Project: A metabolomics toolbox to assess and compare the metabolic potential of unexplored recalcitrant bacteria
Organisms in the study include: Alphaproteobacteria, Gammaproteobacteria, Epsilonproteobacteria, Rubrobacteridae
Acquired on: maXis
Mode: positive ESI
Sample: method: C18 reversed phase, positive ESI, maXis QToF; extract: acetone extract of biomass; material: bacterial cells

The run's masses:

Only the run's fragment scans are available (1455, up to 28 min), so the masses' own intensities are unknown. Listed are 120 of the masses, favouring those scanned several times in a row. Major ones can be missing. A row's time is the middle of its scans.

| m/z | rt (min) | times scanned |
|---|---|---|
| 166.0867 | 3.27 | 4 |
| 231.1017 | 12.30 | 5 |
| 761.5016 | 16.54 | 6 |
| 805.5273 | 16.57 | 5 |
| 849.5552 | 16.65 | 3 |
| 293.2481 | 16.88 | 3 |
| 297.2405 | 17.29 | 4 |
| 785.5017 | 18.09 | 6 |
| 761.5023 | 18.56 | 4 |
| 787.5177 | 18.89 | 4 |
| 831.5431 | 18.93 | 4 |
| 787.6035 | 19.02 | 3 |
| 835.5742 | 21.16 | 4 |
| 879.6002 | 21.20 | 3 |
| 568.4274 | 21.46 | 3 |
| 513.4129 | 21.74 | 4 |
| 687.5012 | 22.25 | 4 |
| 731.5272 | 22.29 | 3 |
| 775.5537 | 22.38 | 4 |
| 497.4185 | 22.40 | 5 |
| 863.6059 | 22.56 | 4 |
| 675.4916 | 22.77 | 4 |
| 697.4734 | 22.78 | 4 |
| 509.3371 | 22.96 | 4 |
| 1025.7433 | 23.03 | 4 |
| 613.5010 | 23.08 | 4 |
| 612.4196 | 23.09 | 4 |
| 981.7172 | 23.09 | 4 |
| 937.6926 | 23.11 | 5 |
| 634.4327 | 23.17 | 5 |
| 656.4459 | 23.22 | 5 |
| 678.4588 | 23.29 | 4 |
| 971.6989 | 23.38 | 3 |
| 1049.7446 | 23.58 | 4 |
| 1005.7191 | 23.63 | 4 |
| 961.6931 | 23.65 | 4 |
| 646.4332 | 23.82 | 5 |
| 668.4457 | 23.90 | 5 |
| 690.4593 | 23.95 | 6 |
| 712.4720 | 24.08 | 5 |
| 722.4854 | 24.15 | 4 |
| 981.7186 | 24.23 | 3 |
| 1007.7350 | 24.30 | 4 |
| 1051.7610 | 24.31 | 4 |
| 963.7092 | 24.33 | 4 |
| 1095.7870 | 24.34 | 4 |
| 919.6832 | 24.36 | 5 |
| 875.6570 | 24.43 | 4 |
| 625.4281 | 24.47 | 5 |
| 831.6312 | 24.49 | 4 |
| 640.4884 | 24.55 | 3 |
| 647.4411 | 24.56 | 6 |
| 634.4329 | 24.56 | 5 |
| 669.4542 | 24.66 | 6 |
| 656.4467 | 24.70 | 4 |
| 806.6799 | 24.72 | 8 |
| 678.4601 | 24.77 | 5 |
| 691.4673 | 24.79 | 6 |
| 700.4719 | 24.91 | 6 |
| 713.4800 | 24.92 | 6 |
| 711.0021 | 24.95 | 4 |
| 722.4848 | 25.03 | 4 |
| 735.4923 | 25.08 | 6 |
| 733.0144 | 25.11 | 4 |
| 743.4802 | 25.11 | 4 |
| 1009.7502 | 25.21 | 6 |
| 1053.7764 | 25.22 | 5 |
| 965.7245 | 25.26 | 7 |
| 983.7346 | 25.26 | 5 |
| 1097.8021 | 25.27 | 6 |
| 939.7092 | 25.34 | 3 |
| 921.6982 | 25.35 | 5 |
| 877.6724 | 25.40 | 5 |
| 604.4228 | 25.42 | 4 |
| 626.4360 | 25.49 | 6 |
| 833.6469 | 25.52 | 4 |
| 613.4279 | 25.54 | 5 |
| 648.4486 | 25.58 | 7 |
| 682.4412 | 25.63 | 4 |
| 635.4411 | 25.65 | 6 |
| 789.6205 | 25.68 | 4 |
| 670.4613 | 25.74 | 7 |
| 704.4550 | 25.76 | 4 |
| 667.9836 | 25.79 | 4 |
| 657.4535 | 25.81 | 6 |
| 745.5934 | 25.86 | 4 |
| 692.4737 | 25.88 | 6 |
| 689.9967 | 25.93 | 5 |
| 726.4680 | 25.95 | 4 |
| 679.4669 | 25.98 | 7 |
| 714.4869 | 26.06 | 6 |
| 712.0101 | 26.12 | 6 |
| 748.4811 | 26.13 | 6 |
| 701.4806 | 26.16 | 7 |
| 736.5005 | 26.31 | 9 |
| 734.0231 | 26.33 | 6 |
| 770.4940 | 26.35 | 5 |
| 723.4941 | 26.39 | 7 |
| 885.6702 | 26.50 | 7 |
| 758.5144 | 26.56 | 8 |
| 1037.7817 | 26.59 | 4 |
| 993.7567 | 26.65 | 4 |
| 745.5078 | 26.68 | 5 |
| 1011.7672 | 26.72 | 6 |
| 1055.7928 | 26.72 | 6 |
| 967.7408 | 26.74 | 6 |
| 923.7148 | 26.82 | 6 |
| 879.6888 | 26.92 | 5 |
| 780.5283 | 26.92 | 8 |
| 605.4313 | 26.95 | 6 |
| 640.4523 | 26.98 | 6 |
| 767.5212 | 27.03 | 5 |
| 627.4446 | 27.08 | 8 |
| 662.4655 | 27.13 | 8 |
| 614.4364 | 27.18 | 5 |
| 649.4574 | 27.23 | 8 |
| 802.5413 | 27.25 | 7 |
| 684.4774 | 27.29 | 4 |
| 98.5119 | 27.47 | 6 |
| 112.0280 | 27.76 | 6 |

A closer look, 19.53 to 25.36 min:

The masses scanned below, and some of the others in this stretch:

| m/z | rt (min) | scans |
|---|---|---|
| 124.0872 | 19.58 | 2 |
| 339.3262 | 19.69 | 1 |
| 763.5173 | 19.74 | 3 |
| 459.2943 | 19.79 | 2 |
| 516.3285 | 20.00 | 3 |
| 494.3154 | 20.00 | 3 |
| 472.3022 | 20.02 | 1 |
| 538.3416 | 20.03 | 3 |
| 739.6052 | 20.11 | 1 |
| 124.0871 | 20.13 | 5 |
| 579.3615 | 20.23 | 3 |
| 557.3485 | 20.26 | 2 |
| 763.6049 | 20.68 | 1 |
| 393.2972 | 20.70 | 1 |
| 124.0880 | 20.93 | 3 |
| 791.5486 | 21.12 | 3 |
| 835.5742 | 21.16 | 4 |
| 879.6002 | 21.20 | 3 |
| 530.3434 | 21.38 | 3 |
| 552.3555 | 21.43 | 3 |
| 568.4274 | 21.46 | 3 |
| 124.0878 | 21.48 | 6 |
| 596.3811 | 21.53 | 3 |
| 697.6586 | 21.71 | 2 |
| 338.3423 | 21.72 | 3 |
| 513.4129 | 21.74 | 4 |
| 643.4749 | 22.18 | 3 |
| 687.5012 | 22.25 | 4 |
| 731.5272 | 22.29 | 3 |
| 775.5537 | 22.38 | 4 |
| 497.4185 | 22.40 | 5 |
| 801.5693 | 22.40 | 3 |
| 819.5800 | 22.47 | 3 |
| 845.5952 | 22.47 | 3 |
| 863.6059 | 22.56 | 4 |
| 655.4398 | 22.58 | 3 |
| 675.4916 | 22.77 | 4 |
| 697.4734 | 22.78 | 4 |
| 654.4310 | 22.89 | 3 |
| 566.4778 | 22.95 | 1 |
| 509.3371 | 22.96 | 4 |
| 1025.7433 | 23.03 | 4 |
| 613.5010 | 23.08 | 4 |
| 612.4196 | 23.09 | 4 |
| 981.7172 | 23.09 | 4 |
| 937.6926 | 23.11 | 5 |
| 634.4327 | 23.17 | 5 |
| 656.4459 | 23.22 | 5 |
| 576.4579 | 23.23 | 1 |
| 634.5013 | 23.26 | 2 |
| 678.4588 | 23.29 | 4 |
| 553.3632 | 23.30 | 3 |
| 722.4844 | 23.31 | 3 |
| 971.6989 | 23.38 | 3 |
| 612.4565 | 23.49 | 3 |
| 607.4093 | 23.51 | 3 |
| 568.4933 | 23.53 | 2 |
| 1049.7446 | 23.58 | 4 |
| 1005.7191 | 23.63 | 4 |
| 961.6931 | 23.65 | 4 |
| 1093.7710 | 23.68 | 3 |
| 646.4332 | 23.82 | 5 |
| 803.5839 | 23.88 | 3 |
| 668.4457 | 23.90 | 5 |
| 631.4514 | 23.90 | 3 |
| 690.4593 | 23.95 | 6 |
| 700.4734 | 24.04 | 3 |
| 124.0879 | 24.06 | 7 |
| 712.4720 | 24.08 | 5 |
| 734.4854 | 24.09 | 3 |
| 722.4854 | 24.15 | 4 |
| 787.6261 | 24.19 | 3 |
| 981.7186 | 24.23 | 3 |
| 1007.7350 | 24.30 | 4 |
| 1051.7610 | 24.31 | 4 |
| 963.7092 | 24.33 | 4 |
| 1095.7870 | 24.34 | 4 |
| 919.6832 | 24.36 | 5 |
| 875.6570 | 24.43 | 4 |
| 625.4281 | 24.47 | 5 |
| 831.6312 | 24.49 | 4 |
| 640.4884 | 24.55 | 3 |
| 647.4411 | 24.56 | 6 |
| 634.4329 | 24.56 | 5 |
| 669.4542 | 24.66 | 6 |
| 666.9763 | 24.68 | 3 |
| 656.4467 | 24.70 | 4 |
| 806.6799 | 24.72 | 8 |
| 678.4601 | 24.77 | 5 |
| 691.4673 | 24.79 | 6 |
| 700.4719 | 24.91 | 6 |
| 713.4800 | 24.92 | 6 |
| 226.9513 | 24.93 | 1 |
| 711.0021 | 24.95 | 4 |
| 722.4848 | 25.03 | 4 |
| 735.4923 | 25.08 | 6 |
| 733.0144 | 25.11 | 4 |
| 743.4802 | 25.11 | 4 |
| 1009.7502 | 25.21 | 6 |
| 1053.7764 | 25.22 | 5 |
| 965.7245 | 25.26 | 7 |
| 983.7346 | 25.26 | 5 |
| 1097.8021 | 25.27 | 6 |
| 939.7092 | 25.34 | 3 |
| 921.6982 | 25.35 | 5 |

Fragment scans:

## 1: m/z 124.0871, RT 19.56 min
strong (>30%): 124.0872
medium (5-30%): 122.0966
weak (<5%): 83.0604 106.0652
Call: The ion is C6H10N3+. This scan alone may not settle the call.

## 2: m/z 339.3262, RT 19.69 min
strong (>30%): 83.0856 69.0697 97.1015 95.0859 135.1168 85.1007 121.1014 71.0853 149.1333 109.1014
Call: Likely formula C22H44O3 ([M+H-H2O]+, ion C22H43O2+). Class: Fatty Acyls. This scan alone may not settle the call.

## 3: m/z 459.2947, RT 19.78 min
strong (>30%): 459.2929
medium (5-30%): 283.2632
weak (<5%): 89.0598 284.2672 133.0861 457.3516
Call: Neutral losses: C6H8O6 to 283.2632. By mass alone: 89.0598 C4H9O2+. Possible markers: 89.0598 (polyethylene glycol unit).

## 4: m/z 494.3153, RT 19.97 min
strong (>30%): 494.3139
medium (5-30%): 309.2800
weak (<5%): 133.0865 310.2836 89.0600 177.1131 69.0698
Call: Candidate ion formulas, none certain: C27H44NO7+ 0.25. By mass alone: 89.0600 C4H9O2+. Possible markers: 89.0600 (polyethylene glycol unit).

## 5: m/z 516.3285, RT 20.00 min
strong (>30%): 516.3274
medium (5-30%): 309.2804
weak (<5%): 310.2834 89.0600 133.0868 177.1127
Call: Candidate ion formulas, none certain: C25H46N3O8+ 0.09. By mass alone: 89.0600 C4H9O2+. Possible markers: 89.0600 (polyethylene glycol unit).

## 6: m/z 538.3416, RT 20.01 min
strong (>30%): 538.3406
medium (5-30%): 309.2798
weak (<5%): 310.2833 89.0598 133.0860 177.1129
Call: Candidate ion formulas, none certain: C29H48NO8+ 0.13. By mass alone: 89.0598 C4H9O2+. Possible markers: 89.0598 (polyethylene glycol unit).

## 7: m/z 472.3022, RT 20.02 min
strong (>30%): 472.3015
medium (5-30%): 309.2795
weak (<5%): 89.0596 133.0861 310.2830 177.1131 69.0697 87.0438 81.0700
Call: Candidate ion formulas, none certain: C23H42N3O7+ 0.11. By mass alone: 89.0596 C4H9O2+, 87.0438 C4H7O2+, 69.0697 C5H9+. Possible markers: 89.0596 (polyethylene glycol unit).

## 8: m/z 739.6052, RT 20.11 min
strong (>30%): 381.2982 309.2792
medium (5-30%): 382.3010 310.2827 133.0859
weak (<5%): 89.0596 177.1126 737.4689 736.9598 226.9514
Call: The ion is C42H84NaO8+.

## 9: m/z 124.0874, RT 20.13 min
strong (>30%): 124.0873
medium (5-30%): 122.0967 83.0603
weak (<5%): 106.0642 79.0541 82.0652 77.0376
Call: Assigned ions: 83.0603 C4H7N2+, 82.0652 C5H8N+. Tentative composition C6H10N3+.

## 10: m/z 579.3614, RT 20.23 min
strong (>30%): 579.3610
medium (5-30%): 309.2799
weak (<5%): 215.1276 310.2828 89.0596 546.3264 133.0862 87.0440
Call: By mass alone: 89.0596 C4H9O2+, 87.0440 C4H7O2+. Possible markers: 89.0596 (polyethylene glycol unit).

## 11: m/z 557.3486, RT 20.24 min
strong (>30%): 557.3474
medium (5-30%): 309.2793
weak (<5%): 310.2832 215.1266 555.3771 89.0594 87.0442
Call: Candidate ion formulas, none certain: C33H49O7+ 0.18. By mass alone: 89.0594 C4H9O2+, 87.0442 C4H7O2+.

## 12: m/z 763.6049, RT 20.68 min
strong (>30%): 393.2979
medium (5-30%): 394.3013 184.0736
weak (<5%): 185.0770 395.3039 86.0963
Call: The ion is C44H84NaO8+. Class: Fatty Acyls.

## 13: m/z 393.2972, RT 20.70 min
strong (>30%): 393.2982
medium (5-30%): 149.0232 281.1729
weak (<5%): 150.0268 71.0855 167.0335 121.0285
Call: Peaks explained: 281.1729 C14H26NaO4+, 71.0855 C5H11+. Likely formula C22H42O4 ([M+Na]+, ion C22H42NaO4+).

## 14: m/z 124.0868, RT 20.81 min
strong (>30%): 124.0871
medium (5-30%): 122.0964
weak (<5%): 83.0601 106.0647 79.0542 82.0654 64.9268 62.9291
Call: Tentative composition C6H10N3+.

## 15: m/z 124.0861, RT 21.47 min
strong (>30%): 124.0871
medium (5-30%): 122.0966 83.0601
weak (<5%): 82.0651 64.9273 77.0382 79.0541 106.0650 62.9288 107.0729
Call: Tentative composition C6H10N3+.

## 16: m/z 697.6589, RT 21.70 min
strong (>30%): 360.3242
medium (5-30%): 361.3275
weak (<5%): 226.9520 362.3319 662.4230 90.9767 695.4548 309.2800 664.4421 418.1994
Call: A weak lead: FA 22:1 amide, C22H43NO, [2M+Na]+. Another ion of the same compound would help confirm this.

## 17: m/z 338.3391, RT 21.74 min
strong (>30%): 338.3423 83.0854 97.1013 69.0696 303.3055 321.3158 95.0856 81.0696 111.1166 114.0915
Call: Comes out with scan 16, and the two masses fit one molecule, C22H43NO, as [2M+Na]+ there and [M+H]+ here. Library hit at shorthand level: FA 22:1 amide | C22H43NO | [M+H]+. Class: fatty acid amide.

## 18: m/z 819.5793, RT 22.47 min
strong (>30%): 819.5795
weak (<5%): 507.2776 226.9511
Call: Likely formula C42H84O13 ([M+Na]+, ion C42H84NaO13+). Another ion of the same compound would help confirm this.

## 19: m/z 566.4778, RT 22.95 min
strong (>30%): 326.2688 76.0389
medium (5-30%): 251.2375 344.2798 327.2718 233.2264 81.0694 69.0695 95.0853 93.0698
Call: Likely formula C34H63NO5 ([M+H]+, ion C34H64NO5+). Class: Carboxylic acids and derivatives.
Ranked candidates for C34H63NO5 [M+H]+:
CC(C)CCCCCCCC=CCCC(=O)OC(CCCCCCCCCCCC(C)C)CC(=O)NCC(=O)O 19%
CCCCCC=CCCCCCCCC(=O)OC(CCCCCCCC)CCCCCCCC(=O)NCC(=O)O 6%
something else 75%

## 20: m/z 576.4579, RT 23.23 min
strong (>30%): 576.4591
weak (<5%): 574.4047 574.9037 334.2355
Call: The ion is C33H63NNaO5+. Another ion of the same compound would help confirm this.

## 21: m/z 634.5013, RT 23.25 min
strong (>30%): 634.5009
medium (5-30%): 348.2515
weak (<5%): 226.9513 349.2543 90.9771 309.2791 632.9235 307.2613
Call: Likely inorganic or metal-containing ion.

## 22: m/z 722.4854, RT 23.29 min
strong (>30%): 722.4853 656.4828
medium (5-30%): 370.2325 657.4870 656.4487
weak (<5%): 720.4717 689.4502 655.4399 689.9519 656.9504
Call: Candidate ion formulas, none certain: C40H68NO10+ 0.13.

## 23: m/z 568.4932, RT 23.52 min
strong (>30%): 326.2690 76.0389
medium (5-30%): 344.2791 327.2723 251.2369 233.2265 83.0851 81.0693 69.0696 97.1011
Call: Fragment formulas: 344.2791 C19H38NO4+, 326.2690 C19H36NO3+, 251.2369 C17H31O+, 76.0389 C2H6NO2+. Likely formula C34H65NO5 ([M+H]+, ion C34H66NO5+). Class: Carboxylic acids and derivatives.
Ranked candidates for C34H65NO5 [M+H]+:
CC(C)CCCCCCCCCCCC(=O)OC(CCCCCCCCCCCC(C)C)CC(=O)NCC(=O)O 49%
CCCCCCCCCCCCCCC(CC(=O)NCC(=O)O)OC(=O)CCCCCCCCCCCC(C)C 9%
something else 42%

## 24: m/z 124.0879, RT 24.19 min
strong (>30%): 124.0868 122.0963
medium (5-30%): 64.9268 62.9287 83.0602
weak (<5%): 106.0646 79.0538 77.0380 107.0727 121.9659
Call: Tentative composition C6H10N3+.

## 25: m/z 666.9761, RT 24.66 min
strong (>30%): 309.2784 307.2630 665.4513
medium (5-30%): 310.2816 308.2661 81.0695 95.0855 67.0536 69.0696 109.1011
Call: By mass alone: 69.0696 C5H9+.

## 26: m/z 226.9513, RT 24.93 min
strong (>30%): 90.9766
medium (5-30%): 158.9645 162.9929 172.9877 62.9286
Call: Likely salt cluster ion.

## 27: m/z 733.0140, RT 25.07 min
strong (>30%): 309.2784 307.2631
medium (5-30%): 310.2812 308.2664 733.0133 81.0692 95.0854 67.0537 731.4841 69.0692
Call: By mass alone: 69.0692 C5H9+.

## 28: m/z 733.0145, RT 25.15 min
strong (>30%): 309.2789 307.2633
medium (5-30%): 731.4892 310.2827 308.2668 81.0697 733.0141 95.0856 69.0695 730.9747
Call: By mass alone: 69.0695 C5H9+.

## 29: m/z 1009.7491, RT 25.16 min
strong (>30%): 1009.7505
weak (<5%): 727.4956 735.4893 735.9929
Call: Likely formula C56H106O13 ([M+Na]+, ion C56H106NaO13+). This scan alone may not settle the call.
Ranked candidates for C56H106O13 [M+Na]+:
CCCCCCCCC=CCCCCCCCC(=O)OCCOCCOCCOCCOCCOCCOCCOCCOCCOCCOC(=O)CCCCCCCC=CCCCCCCCC (in silico) 13%
something else 87%

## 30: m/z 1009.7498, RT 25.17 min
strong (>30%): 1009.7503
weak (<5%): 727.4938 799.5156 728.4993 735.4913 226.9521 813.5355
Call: Tentative composition C56H106NaO13+. This scan alone may not settle the call.
Ranked candidates for C56H106O13 [M+Na]+:
CCCCCCCCC=CCCCCCCCC(=O)OCCOCCOCCOCCOCCOCCOCCOCCOCCOCCOC(=O)CCCCCCCC=CCCCCCCCC (in silico) 13%
something else 87%

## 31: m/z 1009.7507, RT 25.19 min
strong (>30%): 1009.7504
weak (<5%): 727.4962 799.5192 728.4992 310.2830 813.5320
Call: Likely formula C56H106O13 ([M+Na]+, ion C56H106NaO13+). This scan alone may not settle the call.
Ranked candidates for C56H106O13 [M+Na]+:
CCCCCCCCC=CCCCCCCCC(=O)OCCOCCOCCOCCOCCOCCOCCOCCOCCOCCOC(=O)CCCCCCCC=CCCCCCCCC (in silico) 13%
something else 87%

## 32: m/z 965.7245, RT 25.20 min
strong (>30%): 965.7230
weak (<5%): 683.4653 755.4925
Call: [M+Na]+ of C54H102O12; a weak lead is CCCCCCCCC=CCCCCCCCC(=O)OCCOCCOCCOCCOCCOCCOCCOCCOCCOC(=O)CCCCCCCC=CCCCCCCCC or something close to it. This scan alone may not settle the call.

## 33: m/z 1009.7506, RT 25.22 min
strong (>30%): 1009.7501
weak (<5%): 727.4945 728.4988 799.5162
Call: Likely formula C56H106O13 ([M+Na]+, ion C56H106NaO13+). This scan alone may not settle the call.
Ranked candidates for C56H106O13 [M+Na]+:
CCCCCCCCC=CCCCCCCCC(=O)OCCOCCOCCOCCOCCOCCOCCOCCOCCOCCOC(=O)CCCCCCCC=CCCCCCCCC (in silico) 13%
something else 87%

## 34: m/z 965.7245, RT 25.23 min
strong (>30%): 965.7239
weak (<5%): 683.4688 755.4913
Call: [M+Na]+ of C54H102O12; a weak lead is CCCCCCCCC=CCCCCCCCC(=O)OCCOCCOCCOCCOCCOCCOCCOCCOCCOC(=O)CCCCCCCC=CCCCCCCCC or something close to it. This scan alone may not settle the call.

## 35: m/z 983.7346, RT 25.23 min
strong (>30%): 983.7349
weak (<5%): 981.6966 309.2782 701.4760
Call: Tentative composition C54H104NaO13+. Another ion of the same compound would help confirm this.

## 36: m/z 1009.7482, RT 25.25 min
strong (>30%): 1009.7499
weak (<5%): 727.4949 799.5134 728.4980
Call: Tentative composition C56H106NaO13+. This scan alone may not settle the call.
Ranked candidates for C56H106O13 [M+Na]+:
CCCCCCCCC=CCCCCCCCC(=O)OCCOCCOCCOCCOCCOCCOCCOCCOCCOCCOC(=O)CCCCCCCC=CCCCCCCCC (in silico) 13%
something else 87%

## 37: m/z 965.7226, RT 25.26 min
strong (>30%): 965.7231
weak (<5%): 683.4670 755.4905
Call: [M+Na]+ of C54H102O12; a weak lead is CCCCCCCCC=CCCCCCCCC(=O)OCCOCCOCCOCCOCCOCCOCCOCCOCCOC(=O)CCCCCCCC=CCCCCCCCC or something close to it. This scan alone may not settle the call.

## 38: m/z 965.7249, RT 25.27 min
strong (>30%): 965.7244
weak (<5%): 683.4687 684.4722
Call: [M+Na]+ of C54H102O12; a weak lead is CCCCCCCCC=CCCCCCCCC(=O)OCCOCCOCCOCCOCCOCCOCCOCCOCCOC(=O)CCCCCCCC=CCCCCCCCC or something close to it. This scan alone may not settle the call.

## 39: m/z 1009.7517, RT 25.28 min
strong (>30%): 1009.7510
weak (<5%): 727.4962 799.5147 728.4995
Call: Likely formula C56H106O13 ([M+Na]+, ion C56H106NaO13+). This scan alone may not settle the call.
Ranked candidates for C56H106O13 [M+Na]+:
CCCCCCCCC=CCCCCCCCC(=O)OCCOCCOCCOCCOCCOCCOCCOCCOCCOCCOC(=O)CCCCCCCC=CCCCCCCCC (in silico) 13%
something else 87%

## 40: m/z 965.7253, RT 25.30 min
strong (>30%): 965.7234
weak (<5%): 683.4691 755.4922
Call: [M+Na]+ of C54H102O12; a weak lead is CCCCCCCCC=CCCCCCCCC(=O)OCCOCCOCCOCCOCCOCCOCCOCCOCCOC(=O)CCCCCCCC=CCCCCCCCC or something close to it. This scan alone may not settle the call.

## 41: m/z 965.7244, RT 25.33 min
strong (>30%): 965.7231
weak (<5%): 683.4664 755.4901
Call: [M+Na]+ of C54H102O12; a weak lead is CCCCCCCCC=CCCCCCCCC(=O)OCCOCCOCCOCCOCCOCCOCCOCCOCCOC(=O)CCCCCCCC=CCCCCCCCC or something close to it. This scan alone may not settle the call.

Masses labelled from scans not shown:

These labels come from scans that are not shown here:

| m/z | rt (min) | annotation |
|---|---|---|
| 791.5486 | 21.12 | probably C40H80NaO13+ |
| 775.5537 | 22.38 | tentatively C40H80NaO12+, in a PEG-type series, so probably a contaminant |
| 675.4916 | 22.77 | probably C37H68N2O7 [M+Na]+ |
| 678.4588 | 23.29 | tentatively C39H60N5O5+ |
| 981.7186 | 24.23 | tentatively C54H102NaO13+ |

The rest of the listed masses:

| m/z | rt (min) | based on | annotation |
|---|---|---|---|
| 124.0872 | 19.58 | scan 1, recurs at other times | probably C6H10N3+ (perhaps background, or a peak's tail) |
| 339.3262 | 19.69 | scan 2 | probably C22H44O3 [M+H-H2O]+ |
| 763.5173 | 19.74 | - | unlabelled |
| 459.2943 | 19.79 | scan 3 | unlabelled |
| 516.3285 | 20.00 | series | likely a PEG-type polymer or detergent, in a series 44.026 Da apart in neutral mass |
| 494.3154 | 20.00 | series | likely a PEG-type polymer or detergent, in a series 44.026 Da apart in neutral mass |
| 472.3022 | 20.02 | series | likely a PEG-type polymer or detergent, in a series 44.026 Da apart in neutral mass |
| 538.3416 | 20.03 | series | likely a PEG-type polymer or detergent, in a series 44.026 Da apart in neutral mass |
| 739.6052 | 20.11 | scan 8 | C42H84NaO8+ |
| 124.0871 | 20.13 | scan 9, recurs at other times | tentatively C6H10N3+ (perhaps background, or a peak's tail) |
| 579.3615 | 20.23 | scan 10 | unlabelled |
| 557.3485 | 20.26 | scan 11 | unlabelled |
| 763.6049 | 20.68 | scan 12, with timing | probably [2M+Na]+ of the molecule that gives 393.2972 (C22H42O4) |
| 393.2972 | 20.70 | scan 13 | probably C22H42O4 [M+Na]+ |
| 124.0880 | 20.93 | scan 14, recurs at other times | tentatively C6H10N3+ (perhaps background, or a peak's tail) |
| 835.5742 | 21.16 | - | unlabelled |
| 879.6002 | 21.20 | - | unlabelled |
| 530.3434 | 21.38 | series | likely a PEG-type polymer or detergent, in a series 44.026 Da apart in neutral mass |
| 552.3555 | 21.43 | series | likely a PEG-type polymer or detergent, in a series 44.026 Da apart in neutral mass |
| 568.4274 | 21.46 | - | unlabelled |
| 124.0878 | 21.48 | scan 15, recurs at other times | tentatively C6H10N3+ (perhaps background, or a peak's tail) |
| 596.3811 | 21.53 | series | likely a PEG-type polymer or detergent, in a series 44.026 Da apart in neutral mass |
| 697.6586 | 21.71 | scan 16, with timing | probably [2M+Na]+ of the molecule that gives 338.3423 (putatively FA 22:1 amide), usually a lab contaminant |
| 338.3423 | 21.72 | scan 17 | putatively FA 22:1 amide, C22H43NO [M+H]+, usually a lab contaminant |
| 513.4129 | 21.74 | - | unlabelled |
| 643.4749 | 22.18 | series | likely a PEG-type polymer or detergent, in a series 44.026 Da apart in neutral mass |
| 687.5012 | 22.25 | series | likely a PEG-type polymer or detergent, in a series 44.026 Da apart in neutral mass |
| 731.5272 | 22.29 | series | likely a PEG-type polymer or detergent, in a series 44.026 Da apart in neutral mass |
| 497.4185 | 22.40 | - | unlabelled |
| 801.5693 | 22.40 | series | likely a PEG-type polymer or detergent, in a series 44.026 Da apart in neutral mass |
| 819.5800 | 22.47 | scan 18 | probably C42H84O13 [M+Na]+, in a PEG-type series, so probably a contaminant |
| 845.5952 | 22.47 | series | likely a PEG-type polymer or detergent, in a series 44.026 Da apart in neutral mass |
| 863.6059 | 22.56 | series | likely a PEG-type polymer or detergent, in a series 44.026 Da apart in neutral mass |
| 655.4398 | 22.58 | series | likely a PEG-type polymer or detergent, in a series 44.026 Da apart in neutral mass |
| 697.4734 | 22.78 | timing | probably [M+2Na-H]+ of the molecule that gives 675.4916 (C37H68N2O7) |
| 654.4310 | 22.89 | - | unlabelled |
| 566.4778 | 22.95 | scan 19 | probably C34H63NO5 [M+H]+ |
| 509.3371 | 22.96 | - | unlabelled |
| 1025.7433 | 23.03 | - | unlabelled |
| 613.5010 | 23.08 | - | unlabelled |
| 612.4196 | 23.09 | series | likely a PEG-type polymer or detergent, in a series 44.026 Da apart in neutral mass |
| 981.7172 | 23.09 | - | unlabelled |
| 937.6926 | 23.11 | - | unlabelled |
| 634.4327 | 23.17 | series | likely a PEG-type polymer or detergent, in a series 44.026 Da apart in neutral mass |
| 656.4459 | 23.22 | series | likely a PEG-type polymer or detergent, in a series 44.026 Da apart in neutral mass |
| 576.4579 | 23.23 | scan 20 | probably C33H63NNaO5+ |
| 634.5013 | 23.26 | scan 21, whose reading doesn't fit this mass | unlabelled |
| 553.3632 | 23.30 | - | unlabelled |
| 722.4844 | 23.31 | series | likely a PEG-type polymer or detergent, in a series 44.026 Da apart in neutral mass |
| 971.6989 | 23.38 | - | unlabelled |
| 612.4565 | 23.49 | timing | probably [M+2Na-H]+ of the molecule that gives 568.4933 (C34H65NO5) |
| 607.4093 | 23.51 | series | likely a PEG-type polymer or detergent, in a series 44.026 Da apart in neutral mass |
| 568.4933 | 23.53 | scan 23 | probably C34H65NO5 [M+H]+ |
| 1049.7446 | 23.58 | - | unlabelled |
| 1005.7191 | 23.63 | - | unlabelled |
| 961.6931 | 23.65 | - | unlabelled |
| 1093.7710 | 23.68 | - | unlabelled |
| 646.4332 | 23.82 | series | likely a PEG-type polymer or detergent, in a series 44.026 Da apart in neutral mass |
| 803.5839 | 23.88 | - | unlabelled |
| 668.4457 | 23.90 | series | likely a PEG-type polymer or detergent, in a series 44.026 Da apart in neutral mass |
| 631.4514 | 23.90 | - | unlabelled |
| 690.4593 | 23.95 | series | likely a PEG-type polymer or detergent, in a series 44.026 Da apart in neutral mass |
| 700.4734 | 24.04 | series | likely a PEG-type polymer or detergent, in a series 44.026 Da apart in neutral mass |
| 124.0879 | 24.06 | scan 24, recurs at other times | tentatively C6H10N3+ (perhaps background, or a peak's tail) |
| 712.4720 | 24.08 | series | likely a PEG-type polymer or detergent, in a series 44.026 Da apart in neutral mass |
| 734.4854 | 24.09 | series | likely a PEG-type polymer or detergent, in a series 44.026 Da apart in neutral mass |
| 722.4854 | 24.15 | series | likely a PEG-type polymer or detergent, in a series 44.026 Da apart in neutral mass |
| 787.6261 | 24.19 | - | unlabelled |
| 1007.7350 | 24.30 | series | likely a PEG-type polymer or detergent, in a series 44.026 Da apart in neutral mass |
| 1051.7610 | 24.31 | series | likely a PEG-type polymer or detergent, in a series 44.026 Da apart in neutral mass |
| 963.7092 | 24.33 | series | likely a PEG-type polymer or detergent, in a series 44.026 Da apart in neutral mass |
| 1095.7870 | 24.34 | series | likely a PEG-type polymer or detergent, in a series 44.026 Da apart in neutral mass |
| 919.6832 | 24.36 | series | likely a PEG-type polymer or detergent, in a series 44.026 Da apart in neutral mass |
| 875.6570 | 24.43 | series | likely a PEG-type polymer or detergent, in a series 44.026 Da apart in neutral mass |
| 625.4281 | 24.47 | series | likely a PEG-type polymer or detergent, in a series 44.026 Da apart in neutral mass |
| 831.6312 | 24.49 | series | likely a PEG-type polymer or detergent, in a series 44.026 Da apart in neutral mass |
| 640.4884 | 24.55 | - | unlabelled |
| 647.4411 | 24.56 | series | likely a PEG-type polymer or detergent, in a series 44.026 Da apart in neutral mass |
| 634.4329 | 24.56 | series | likely a PEG-type polymer or detergent, in a series 44.026 Da apart in neutral mass |
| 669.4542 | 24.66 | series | likely a PEG-type polymer or detergent, in a series 44.026 Da apart in neutral mass |
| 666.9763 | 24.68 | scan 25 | unlabelled |
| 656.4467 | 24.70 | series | likely a PEG-type polymer or detergent, in a series 44.026 Da apart in neutral mass |
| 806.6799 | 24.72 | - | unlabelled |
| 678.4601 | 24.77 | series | likely a PEG-type polymer or detergent, in a series 44.026 Da apart in neutral mass |
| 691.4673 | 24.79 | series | likely a PEG-type polymer or detergent, in a series 44.026 Da apart in neutral mass |
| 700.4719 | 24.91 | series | likely a PEG-type polymer or detergent, in a series 44.026 Da apart in neutral mass |
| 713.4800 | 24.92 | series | likely a PEG-type polymer or detergent, in a series 44.026 Da apart in neutral mass |
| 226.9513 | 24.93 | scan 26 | probably a salt cluster ion |
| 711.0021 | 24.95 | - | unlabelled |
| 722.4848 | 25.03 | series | likely a PEG-type polymer or detergent, in a series 44.026 Da apart in neutral mass |
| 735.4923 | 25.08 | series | likely a PEG-type polymer or detergent, in a series 44.026 Da apart in neutral mass |
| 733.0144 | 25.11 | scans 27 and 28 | unlabelled |
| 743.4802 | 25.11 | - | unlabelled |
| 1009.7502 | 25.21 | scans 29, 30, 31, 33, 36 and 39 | probably C56H106O13 [M+Na]+, in a PEG-type series, so probably a contaminant |
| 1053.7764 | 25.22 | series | likely a PEG-type polymer or detergent, in a series 44.026 Da apart in neutral mass |
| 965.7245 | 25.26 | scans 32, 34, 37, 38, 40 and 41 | tentatively CCCCCCCCC=CCCCCCCCC(=O)OCCOCCOCCOCCOCCOCCOCCOCCOCCOC(=O)CCCCCCCC=CCCCCCCCC or an isomer, C54H102O12 [M+Na]+, usually a lab contaminant |
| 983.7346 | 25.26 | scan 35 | tentatively C54H104NaO13+ |
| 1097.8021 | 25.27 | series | likely a PEG-type polymer or detergent, in a series 44.026 Da apart in neutral mass |
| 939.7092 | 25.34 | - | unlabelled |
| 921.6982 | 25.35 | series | likely a PEG-type polymer or detergent, in a series 44.026 Da apart in neutral mass |

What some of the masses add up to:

- At 20.70 min, 2 masses probably come from one molecule, C22H42O4: 393.2972 [M+Na]+ and 763.6049 [2M+Na]+.
- At 21.72 min, 2 masses probably come from one molecule, putatively FA 22:1 amide (C22H43NO), usually a lab contaminant: 338.3423 [M+H]+ and 697.6586 [2M+Na]+.
- At 22.77 min, 2 masses probably come from one molecule, C37H68N2O7: 675.4916 [M+Na]+ and 697.4734 [M+2Na-H]+.
- At 23.53 min, 2 masses probably come from one molecule, C34H65NO5: 568.4933 [M+H]+ and 612.4565 [M+2Na-H]+.